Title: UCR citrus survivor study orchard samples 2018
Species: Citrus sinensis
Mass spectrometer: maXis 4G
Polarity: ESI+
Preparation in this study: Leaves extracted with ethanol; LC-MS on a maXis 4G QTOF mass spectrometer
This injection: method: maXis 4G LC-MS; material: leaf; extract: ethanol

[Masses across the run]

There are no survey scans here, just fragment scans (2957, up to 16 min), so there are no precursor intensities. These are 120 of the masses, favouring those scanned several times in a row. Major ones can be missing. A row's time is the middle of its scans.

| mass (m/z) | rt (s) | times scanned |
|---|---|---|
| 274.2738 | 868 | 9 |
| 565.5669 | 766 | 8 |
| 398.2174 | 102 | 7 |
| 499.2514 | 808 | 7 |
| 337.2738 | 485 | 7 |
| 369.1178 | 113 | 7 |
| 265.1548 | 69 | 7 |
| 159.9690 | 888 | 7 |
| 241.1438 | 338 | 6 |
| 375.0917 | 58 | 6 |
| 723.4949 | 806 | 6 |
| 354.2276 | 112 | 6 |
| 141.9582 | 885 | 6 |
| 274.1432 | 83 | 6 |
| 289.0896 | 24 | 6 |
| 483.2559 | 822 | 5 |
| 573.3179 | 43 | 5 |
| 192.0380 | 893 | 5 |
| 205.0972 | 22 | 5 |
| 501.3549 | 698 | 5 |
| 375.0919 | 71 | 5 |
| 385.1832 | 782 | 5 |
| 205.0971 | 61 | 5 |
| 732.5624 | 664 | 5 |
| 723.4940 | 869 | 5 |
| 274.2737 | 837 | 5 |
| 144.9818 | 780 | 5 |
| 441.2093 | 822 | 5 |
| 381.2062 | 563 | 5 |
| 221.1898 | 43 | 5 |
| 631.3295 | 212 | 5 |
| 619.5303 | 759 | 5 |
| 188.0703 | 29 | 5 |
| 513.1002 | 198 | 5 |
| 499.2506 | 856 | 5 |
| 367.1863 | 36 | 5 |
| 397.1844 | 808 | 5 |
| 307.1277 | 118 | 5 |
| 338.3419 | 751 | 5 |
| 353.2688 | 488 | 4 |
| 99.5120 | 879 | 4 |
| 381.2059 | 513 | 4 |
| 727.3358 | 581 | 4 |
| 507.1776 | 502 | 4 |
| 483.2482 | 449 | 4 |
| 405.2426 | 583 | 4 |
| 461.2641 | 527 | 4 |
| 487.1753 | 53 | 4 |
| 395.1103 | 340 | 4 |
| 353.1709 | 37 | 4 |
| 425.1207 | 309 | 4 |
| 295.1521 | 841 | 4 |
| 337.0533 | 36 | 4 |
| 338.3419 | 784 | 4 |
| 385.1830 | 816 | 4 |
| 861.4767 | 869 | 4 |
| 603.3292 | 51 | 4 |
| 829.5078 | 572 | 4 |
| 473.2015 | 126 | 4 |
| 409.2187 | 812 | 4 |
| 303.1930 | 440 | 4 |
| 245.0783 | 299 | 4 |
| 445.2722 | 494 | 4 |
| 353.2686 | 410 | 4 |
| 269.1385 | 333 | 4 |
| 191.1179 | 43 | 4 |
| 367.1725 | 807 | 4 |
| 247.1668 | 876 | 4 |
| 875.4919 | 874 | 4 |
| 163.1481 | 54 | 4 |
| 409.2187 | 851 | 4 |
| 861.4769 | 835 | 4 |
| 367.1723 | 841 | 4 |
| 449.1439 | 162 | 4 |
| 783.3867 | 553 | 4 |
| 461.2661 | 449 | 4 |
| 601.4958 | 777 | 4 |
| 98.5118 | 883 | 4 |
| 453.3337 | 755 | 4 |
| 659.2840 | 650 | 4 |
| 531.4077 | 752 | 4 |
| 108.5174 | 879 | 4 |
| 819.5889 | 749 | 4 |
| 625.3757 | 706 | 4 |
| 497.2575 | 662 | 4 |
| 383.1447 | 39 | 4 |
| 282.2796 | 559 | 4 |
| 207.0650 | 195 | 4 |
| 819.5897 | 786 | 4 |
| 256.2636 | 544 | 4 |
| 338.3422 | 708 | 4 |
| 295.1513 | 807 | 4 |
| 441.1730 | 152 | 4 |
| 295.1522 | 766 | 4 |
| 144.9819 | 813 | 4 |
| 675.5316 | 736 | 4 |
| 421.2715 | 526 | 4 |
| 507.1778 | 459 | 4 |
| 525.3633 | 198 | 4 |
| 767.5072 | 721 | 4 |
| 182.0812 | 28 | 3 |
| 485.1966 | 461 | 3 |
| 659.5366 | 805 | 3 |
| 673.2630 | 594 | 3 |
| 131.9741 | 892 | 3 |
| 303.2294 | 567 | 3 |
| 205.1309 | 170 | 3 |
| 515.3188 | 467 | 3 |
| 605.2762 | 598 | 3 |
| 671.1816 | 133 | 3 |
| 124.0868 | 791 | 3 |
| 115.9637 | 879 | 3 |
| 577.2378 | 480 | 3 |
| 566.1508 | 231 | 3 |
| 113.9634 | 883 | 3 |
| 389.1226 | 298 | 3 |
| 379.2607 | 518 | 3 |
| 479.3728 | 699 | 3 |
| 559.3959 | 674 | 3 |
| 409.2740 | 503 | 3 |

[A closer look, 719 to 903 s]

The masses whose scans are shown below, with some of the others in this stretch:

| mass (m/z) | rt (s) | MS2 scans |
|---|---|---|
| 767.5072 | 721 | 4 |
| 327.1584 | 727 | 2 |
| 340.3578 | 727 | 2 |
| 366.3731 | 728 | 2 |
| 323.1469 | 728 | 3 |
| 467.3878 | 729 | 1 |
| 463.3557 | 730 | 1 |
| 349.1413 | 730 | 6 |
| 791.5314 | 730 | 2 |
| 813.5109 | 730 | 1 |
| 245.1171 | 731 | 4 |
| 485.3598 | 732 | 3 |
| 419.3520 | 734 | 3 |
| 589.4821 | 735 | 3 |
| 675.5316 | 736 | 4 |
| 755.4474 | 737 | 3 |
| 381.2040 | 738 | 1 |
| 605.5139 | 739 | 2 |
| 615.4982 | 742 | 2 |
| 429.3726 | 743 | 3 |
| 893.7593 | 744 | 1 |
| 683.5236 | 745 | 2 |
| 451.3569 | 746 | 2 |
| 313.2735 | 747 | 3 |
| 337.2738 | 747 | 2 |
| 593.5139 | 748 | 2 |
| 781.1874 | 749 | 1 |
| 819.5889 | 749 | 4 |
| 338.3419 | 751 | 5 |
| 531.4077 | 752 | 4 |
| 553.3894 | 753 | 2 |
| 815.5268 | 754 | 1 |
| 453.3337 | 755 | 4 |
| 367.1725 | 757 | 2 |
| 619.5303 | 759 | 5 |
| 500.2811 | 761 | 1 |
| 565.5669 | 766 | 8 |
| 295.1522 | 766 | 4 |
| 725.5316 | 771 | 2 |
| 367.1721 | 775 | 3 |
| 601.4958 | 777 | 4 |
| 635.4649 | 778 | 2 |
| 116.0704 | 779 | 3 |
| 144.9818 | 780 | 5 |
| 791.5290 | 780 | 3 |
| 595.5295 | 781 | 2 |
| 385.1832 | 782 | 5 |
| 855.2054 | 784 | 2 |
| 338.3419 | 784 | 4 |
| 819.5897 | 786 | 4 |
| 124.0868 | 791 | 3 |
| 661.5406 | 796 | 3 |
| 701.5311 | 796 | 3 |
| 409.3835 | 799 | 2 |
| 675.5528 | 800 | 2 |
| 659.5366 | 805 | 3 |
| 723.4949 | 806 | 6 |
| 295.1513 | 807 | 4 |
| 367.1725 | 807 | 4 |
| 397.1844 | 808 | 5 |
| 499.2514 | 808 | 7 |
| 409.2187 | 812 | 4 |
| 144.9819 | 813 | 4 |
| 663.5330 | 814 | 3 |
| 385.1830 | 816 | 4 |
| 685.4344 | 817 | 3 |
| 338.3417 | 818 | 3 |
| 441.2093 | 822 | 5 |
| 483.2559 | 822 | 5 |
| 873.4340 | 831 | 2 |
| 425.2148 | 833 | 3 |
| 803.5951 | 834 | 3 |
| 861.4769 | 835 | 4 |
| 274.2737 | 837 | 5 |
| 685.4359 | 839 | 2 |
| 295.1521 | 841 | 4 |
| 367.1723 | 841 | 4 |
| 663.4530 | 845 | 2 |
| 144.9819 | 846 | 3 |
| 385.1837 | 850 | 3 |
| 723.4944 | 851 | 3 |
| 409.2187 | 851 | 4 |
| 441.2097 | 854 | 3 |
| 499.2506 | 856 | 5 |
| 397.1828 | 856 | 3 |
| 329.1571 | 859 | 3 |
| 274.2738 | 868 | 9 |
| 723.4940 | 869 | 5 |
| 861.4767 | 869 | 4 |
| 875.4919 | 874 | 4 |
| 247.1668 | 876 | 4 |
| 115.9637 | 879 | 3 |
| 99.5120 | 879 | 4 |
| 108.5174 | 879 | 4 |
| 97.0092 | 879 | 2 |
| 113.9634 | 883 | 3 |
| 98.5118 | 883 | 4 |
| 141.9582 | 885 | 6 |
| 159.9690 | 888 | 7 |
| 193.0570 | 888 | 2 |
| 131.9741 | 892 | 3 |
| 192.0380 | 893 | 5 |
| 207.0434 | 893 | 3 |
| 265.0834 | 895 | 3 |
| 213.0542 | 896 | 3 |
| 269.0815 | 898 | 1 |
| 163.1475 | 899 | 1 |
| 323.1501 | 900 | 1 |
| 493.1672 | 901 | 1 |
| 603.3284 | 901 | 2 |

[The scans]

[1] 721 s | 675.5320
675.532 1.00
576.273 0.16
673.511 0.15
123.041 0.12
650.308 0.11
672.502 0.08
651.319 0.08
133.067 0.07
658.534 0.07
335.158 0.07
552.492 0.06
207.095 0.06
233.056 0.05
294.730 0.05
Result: No confident formula. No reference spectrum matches.

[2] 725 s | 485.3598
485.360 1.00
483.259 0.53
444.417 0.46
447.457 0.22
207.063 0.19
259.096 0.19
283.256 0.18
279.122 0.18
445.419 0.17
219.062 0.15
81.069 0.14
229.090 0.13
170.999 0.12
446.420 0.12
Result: The ion is C29H50NaO4+. Another ion of the same compound would help confirm this. Much of the strong signal is not assigned to this ion.

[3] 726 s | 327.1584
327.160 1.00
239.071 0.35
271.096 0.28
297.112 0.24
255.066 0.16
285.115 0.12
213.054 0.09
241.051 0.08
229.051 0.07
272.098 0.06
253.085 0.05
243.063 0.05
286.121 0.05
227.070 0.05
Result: The ion is C20H23O4+. A better scan would help confirm this.

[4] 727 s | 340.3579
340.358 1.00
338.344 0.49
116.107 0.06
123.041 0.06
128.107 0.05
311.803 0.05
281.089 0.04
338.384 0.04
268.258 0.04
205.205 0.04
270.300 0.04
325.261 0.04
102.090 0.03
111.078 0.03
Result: The ion is C22H46NO+. A better scan would help confirm this.

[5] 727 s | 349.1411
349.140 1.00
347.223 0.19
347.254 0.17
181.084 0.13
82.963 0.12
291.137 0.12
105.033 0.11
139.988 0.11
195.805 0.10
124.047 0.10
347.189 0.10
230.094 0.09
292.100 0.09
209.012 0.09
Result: The ion is C20H22NaO4+. Another ion of the same compound would help confirm this.

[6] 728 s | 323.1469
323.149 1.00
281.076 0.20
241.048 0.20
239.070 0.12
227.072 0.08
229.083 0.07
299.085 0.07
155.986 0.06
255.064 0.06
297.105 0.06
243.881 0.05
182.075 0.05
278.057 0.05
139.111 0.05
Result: No confident formula. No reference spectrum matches.

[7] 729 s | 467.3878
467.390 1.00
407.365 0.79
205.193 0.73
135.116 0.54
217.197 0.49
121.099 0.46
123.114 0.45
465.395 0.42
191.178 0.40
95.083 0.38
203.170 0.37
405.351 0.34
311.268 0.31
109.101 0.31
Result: Losses from the precursor: C2H4O2 to 407.365. By mass alone: 135.116 C10H15+, 109.101 C8H13+. No confident formula. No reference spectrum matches.

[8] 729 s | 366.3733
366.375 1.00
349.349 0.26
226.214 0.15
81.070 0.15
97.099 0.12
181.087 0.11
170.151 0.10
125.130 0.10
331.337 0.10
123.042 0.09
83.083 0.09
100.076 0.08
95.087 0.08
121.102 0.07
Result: By mass alone: 100.076 C5H10NO+, 81.070 C6H9+. No confident formula. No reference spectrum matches.

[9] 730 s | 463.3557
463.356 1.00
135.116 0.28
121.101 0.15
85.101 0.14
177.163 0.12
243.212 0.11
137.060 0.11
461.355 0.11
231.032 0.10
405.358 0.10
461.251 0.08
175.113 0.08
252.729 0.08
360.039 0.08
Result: By mass alone: 137.060 C8H9O2+, 135.116 C10H15+, 121.101 C9H13+, 85.101 C6H13+. No confident formula. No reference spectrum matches.

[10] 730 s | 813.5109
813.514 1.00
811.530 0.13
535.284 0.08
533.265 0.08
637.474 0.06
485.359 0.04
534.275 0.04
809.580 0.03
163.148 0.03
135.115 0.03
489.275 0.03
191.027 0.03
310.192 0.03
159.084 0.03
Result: Losses from the precursor: C6H8O6 to 637.474. By mass alone: 163.148 C12H19+. No confident formula. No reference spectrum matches.

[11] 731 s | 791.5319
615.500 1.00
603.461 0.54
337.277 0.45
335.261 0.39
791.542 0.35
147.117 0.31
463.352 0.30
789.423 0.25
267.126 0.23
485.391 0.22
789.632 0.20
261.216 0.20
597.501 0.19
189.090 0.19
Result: Losses from the precursor: C6H8O6 to 615.500. By mass alone: 147.117 C11H15+. No confident formula. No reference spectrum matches.

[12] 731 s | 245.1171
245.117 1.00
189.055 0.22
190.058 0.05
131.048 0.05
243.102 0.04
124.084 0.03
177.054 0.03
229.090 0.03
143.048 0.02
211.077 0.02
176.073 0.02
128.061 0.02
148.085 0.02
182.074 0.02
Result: [M+H]+ of C15H16O3; best candidate, uncertain: Osthole, COc1ccc2ccc(=O)oc2c1CC=C(C)C. (p = 0.58). Class: Coumarins and derivatives.
Peak assignments: 131.048 = C9H7O+ (C6H10O2 lost) | 143.048 = C10H7O+ (C5H10O2 lost) | 177.054 = C10H9O3+ (C5H8 lost) | 189.055 = C11H9O3+ (C4H8 lost) | 245.117 = C15H17O3+ (precursor)
Structure candidates for C15H16O3 [M+H]+, most likely first: 58% Osthole, COc1ccc2ccc(=O)oc2c1CC=C(C)C | 42% other

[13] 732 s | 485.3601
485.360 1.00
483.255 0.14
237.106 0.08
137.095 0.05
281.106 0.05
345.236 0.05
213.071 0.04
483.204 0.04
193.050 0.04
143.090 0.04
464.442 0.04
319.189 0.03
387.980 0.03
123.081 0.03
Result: Tentative composition C29H50NaO4+. Another ion of the same compound would help confirm this.

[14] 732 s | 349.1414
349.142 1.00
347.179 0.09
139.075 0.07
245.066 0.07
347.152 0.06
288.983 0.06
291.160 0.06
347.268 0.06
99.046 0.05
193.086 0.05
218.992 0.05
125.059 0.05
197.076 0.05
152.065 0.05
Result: The ion is C20H22NaO4+. Another ion of the same compound would help confirm this.

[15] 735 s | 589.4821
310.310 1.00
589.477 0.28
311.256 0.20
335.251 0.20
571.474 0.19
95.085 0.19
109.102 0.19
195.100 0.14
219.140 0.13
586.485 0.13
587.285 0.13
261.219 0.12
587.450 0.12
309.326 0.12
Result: Tentative composition C37H65O5+. A better scan would help confirm this. Much of the strong signal is not assigned to this ion.

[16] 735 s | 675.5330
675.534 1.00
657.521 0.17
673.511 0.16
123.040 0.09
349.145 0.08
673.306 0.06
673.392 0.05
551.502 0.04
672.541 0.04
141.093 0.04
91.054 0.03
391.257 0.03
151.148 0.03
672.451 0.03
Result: Losses from the precursor: H2O to 657.521. By mass alone: 151.148 C11H19+, 91.054 C7H7+. Possible markers: 91.054 (benzyl or tropylium). No confident formula. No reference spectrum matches.

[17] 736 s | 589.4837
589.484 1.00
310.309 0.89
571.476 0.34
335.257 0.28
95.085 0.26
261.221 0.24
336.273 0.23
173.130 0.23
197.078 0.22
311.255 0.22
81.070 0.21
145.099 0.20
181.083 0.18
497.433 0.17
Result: Tentative composition C37H65O5+. A better scan would help confirm this.

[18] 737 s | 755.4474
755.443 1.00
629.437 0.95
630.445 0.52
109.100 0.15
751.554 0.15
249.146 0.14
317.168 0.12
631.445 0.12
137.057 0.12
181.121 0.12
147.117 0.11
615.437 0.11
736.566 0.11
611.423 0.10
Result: By mass alone: 147.117 C11H15+, 109.100 C8H13+. No confident formula. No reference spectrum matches.

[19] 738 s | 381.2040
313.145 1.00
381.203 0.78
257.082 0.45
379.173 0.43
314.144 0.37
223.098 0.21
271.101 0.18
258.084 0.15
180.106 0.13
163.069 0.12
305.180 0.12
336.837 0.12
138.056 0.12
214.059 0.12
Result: Tentative composition C22H30NaO4+. A better scan would help confirm this.

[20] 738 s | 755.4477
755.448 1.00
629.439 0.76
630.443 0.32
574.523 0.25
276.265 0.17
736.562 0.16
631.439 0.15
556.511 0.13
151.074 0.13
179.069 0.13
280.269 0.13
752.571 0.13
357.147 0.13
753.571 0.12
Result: No confident formula. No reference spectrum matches.

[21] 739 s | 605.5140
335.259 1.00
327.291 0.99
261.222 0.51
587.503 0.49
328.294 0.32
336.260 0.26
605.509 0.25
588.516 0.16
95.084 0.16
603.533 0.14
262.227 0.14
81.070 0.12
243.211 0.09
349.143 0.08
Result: The ion is C38H69O5+. A better scan would help confirm this.

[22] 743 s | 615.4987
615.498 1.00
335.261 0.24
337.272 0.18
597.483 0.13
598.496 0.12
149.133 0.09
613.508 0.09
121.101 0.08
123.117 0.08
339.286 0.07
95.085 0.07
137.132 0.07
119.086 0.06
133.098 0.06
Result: The ion is C39H67O5+. (p = 1.00). Class: Glycerolipids.
Peak assignments: 95.085 = C7H11+ | 119.086 = C9H11+ | 121.101 = C9H13+ | 137.132 = C10H17+ | 149.133 = C11H17+ | 337.272 = C21H37O3+ | 597.483 = C39H65O4+ (H2O lost) | 598.496 = C39H66O4+• | 615.498 = C39H67O5+ (precursor)

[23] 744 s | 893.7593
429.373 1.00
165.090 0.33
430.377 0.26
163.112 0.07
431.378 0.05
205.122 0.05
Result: The ion is C58H101O6+. (p = 0.97).
Peak assignments: 163.112 = C11H15O+ | 165.090 = C10H13O2+ | 205.122 = C13H17O2+ | 429.373 = C29H49O2+

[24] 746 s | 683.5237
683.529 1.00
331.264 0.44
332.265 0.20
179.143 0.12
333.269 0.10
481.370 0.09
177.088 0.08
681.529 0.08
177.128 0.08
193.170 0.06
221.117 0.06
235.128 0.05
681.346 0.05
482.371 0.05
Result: No confident formula. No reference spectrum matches.

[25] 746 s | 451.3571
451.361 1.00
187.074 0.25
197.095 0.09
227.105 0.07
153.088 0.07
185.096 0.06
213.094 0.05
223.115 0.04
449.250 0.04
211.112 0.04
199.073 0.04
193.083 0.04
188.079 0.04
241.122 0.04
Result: No confident formula. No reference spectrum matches.

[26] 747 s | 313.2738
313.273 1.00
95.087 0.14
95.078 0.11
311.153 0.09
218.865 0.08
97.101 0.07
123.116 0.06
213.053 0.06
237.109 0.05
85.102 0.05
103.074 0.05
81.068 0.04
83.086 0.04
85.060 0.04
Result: Tentative composition C19H37O3+.

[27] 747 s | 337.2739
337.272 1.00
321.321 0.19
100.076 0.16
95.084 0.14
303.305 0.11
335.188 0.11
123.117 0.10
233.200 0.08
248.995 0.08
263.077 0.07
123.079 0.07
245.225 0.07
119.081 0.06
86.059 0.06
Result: Tentative composition C21H37O3+. Possibly formed in the source.

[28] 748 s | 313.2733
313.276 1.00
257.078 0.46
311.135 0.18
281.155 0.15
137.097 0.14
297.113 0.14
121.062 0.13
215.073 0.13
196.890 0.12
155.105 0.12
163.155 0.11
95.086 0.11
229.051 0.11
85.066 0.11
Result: No confident formula. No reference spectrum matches.

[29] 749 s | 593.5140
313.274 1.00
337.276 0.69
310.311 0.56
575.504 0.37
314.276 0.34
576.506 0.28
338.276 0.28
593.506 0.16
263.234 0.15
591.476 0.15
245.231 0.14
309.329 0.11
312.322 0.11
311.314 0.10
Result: Tentative composition C37H69O5+. A better scan would help confirm this.

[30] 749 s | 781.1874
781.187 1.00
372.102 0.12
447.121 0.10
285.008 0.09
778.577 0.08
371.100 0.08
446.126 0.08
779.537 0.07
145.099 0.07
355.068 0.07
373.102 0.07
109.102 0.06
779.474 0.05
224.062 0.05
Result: No confident formula. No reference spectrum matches.

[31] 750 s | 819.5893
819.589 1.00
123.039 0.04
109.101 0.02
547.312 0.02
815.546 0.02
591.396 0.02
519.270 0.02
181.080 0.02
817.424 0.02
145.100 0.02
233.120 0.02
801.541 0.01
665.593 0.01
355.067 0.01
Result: By mass alone: 145.100 C11H13+, 109.101 C8H13+. No confident formula. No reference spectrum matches.

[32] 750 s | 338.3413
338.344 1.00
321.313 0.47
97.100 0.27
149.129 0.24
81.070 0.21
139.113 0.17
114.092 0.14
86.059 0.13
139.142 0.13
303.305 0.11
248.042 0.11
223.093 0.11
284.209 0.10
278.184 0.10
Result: Losses from the precursor: NH3 to 321.313. By mass alone: 114.092 C6H12NO+, 97.100 C7H13+, 86.059 C4H8NO+, 81.070 C6H9+. No confident formula. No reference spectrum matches.

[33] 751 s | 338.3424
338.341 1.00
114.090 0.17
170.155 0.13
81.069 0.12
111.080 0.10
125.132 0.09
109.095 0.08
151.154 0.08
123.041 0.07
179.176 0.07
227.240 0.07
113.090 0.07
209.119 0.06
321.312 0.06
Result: Tentative composition C22H44NO+.

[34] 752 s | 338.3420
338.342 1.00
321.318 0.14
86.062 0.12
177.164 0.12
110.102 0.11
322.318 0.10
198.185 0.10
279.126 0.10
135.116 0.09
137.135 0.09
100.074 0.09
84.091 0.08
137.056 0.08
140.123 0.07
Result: Tentative composition C22H44NO+. A better scan would help confirm this.

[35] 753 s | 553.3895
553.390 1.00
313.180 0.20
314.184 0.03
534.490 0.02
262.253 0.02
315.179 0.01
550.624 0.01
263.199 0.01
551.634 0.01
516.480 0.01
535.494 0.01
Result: Tentative composition C30H58NaO5S+. (p = 0.71).
Peak assignments: 263.199 = C17H27O2+ | 313.180 = C15H30NaO3S+ | 553.390 = C30H58NaO5S+ (precursor)
Structure candidates for C30H58O5S [M+Na]+, most likely first: 37% Didodecyl 3,3'-sulphinylbispropionate, CCCCCCCCCCCCOC(=O)CC[S+]([O-])CCC(=O)OCCCCCCCCCCCC | 63% other

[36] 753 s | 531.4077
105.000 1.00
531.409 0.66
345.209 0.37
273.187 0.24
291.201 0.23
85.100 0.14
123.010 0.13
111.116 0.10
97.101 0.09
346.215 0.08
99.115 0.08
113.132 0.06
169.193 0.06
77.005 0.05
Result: [M+H]+ of C30H58O5S; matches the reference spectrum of CCCCCCCCCCCCOC(=O)CCSCCC(=O)OCCCCCCC(O)CCCCC. Chain isomers are possible. Belongs to Carboxylic acids and derivatives.
Peak assignments: 77.005 = C2H5OS+ | 85.100 = C6H13+ | 97.101 = C7H13+ | 105.000 = C3H5O2S+ | 111.116 = C8H15+ | 113.132 = C8H17+ | 123.010 = C3H7O3S+ | 273.187 = C15H29O2S+ | 345.209 = C18H33O4S+ (C12H26O lost) | 531.409 = C30H59O5S+ (precursor)

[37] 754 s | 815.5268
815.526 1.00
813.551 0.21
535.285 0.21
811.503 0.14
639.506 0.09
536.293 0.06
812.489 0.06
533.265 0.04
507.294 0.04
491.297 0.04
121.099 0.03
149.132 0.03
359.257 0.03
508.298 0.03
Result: By mass alone: 149.132 C11H17+. No confident formula. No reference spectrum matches.

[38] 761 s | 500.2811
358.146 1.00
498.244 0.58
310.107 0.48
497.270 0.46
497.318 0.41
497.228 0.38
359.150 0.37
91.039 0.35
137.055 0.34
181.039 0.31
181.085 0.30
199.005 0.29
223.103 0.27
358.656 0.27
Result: By mass alone: 91.039 C3H7O3+. No confident formula. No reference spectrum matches.

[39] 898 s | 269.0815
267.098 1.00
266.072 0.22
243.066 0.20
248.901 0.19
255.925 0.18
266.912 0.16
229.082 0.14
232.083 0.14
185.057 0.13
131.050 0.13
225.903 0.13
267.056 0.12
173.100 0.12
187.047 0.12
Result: Tentative composition C16H13O4+. A better scan would help confirm this. Much of the strong signal is not assigned to this ion.

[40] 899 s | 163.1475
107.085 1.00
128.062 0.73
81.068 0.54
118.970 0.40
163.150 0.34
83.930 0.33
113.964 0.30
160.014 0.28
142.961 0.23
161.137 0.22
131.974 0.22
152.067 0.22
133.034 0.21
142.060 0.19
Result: The ion is C12H19+. A better scan would help confirm this. Much of the strong signal is not assigned to this ion.

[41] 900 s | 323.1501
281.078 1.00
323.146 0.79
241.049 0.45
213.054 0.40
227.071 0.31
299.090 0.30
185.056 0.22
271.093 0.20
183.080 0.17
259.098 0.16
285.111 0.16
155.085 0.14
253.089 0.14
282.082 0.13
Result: By mass alone: 155.085 C12H11+. No confident formula. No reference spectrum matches.

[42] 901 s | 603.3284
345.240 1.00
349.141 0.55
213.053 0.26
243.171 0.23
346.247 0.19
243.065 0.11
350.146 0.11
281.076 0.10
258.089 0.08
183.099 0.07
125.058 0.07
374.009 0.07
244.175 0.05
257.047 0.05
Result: Tentative composition C35H48NaO7+. (p = 0.53).
Peak assignments: 125.058 = C5H10NaO2+ | 183.099 = C8H16NaO3+ | 213.053 = C13H9O3+ | 243.065 = C14H11O4+ | 243.171 = C15H24NaO+ | 345.240 = C20H34NaO3+

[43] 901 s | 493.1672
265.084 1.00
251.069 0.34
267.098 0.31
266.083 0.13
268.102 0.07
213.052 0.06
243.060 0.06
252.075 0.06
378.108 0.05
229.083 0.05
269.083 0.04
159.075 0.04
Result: No confident formula. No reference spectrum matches.

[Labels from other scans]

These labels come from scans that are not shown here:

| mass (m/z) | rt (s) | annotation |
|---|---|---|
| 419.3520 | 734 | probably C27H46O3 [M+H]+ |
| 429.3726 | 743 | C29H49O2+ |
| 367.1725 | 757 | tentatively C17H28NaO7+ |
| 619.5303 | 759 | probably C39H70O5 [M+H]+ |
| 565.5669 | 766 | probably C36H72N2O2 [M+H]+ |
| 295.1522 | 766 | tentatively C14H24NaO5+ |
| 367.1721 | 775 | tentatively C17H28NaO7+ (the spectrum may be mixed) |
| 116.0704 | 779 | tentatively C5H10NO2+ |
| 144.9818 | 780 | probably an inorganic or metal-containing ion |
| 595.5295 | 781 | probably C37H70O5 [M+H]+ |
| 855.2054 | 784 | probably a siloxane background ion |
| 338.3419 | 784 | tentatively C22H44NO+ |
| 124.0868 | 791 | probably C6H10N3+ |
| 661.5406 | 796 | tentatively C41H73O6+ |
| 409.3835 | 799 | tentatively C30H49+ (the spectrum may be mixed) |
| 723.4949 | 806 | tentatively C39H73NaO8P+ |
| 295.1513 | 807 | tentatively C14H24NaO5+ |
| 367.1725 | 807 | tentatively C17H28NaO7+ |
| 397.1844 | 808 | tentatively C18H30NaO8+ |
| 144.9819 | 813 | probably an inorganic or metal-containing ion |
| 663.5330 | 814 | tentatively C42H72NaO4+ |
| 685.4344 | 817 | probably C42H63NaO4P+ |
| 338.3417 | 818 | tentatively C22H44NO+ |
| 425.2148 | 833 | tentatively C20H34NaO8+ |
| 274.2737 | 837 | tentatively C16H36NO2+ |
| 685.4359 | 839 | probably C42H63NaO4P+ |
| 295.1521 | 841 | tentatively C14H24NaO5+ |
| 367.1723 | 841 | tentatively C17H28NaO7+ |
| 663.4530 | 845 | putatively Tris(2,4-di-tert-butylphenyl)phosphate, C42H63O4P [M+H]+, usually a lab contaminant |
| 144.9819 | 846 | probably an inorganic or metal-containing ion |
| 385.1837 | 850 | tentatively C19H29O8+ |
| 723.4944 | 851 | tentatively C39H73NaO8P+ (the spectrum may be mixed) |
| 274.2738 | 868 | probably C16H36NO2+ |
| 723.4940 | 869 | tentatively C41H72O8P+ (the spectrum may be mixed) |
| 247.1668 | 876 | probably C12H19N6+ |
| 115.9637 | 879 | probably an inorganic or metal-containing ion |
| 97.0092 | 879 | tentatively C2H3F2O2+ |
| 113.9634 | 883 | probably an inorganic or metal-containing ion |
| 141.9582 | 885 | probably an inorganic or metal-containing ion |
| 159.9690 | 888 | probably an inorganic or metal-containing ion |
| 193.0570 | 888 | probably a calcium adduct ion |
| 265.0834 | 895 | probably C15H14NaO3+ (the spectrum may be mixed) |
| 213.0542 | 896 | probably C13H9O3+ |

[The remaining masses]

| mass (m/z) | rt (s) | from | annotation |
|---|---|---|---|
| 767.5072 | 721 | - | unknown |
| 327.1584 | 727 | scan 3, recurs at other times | probably C20H23O4+ (perhaps background, or a peak's tail) |
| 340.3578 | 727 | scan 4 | probably C22H46NO+ |
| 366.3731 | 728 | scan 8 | unknown |
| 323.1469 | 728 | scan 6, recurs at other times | unknown (perhaps background, or a peak's tail) |
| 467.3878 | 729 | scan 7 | unknown |
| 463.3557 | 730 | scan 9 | unknown |
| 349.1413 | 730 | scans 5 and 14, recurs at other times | probably C20H22NaO4+ (perhaps background, or a peak's tail) |
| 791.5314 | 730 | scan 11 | unknown |
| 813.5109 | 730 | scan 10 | unknown |
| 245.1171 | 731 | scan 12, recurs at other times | tentatively Osthole, C15H16O3 [M+H]+ (perhaps background, or a peak's tail) |
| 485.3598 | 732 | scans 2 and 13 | probably C29H50NaO4+ (the spectrum may be mixed) |
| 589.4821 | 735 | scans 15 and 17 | tentatively C37H65O5+ (the spectrum may be mixed) |
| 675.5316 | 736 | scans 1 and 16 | unknown |
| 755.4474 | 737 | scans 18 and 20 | unknown |
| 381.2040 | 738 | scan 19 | tentatively C22H30NaO4+ |
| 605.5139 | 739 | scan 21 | probably C38H69O5+ |
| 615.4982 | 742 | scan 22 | C39H67O5+ |
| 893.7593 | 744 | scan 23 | C58H101O6+ |
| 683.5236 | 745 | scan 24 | unknown |
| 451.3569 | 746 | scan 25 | unknown |
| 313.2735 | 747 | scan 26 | tentatively C19H37O3+ |
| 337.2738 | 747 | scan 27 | tentatively C21H37O3+ |
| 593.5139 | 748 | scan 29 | tentatively C37H69O5+ |
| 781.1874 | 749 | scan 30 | unknown |
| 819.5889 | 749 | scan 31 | unknown |
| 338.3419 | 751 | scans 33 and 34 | tentatively C22H44NO+ |
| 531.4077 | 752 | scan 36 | putatively CCCCCCCCCCCCOC(=O)CCSCCC(=O)OCCCCCCC(O)CCCCC or an isomer, C30H58O5S [M+H]+, usually a lab contaminant |
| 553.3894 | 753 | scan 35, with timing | probably [M+Na]+ of the molecule that gives 531.4077 (putatively CCCCCCCCCCCCOC(=O)CCSCCC(=O)OCCCCCCC(O)CCCCC or an isomer), usually a lab contaminant |
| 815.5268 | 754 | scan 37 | unknown |
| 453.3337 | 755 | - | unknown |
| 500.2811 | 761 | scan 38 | unknown |
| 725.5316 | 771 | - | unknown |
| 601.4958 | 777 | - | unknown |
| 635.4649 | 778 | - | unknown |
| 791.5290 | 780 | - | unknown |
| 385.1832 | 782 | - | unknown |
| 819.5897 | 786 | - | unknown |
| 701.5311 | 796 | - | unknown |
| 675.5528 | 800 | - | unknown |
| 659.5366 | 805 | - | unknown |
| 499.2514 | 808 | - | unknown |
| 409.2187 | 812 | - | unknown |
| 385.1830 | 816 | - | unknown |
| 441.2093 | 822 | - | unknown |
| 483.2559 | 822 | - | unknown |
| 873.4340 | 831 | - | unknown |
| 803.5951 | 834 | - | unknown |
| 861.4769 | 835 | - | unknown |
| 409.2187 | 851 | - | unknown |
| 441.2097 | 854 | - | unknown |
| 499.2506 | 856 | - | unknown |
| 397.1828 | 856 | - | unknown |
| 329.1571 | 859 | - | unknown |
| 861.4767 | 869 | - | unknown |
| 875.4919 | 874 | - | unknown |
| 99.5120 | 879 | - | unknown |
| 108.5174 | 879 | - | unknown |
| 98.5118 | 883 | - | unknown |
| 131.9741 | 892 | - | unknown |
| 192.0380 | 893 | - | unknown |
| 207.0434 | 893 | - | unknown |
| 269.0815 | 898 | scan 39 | tentatively C16H13O4+ (the spectrum may be mixed) |
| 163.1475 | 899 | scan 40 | probably C12H19+ (the spectrum may be mixed) |
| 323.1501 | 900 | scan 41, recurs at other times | unknown (perhaps background, or a peak's tail) |
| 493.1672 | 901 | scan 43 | unknown |
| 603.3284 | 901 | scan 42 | tentatively C35H48NaO7+ |

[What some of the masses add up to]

- At 752 s, 2 masses probably come from one molecule, putatively CCCCCCCCCCCCOC(=O)CCSCCC(=O)OCCCCCCC(O)CCCCC or an isomer (C30H58O5S), usually a lab contaminant: 531.4077 [M+H]+ and 553.3894 [M+Na]+.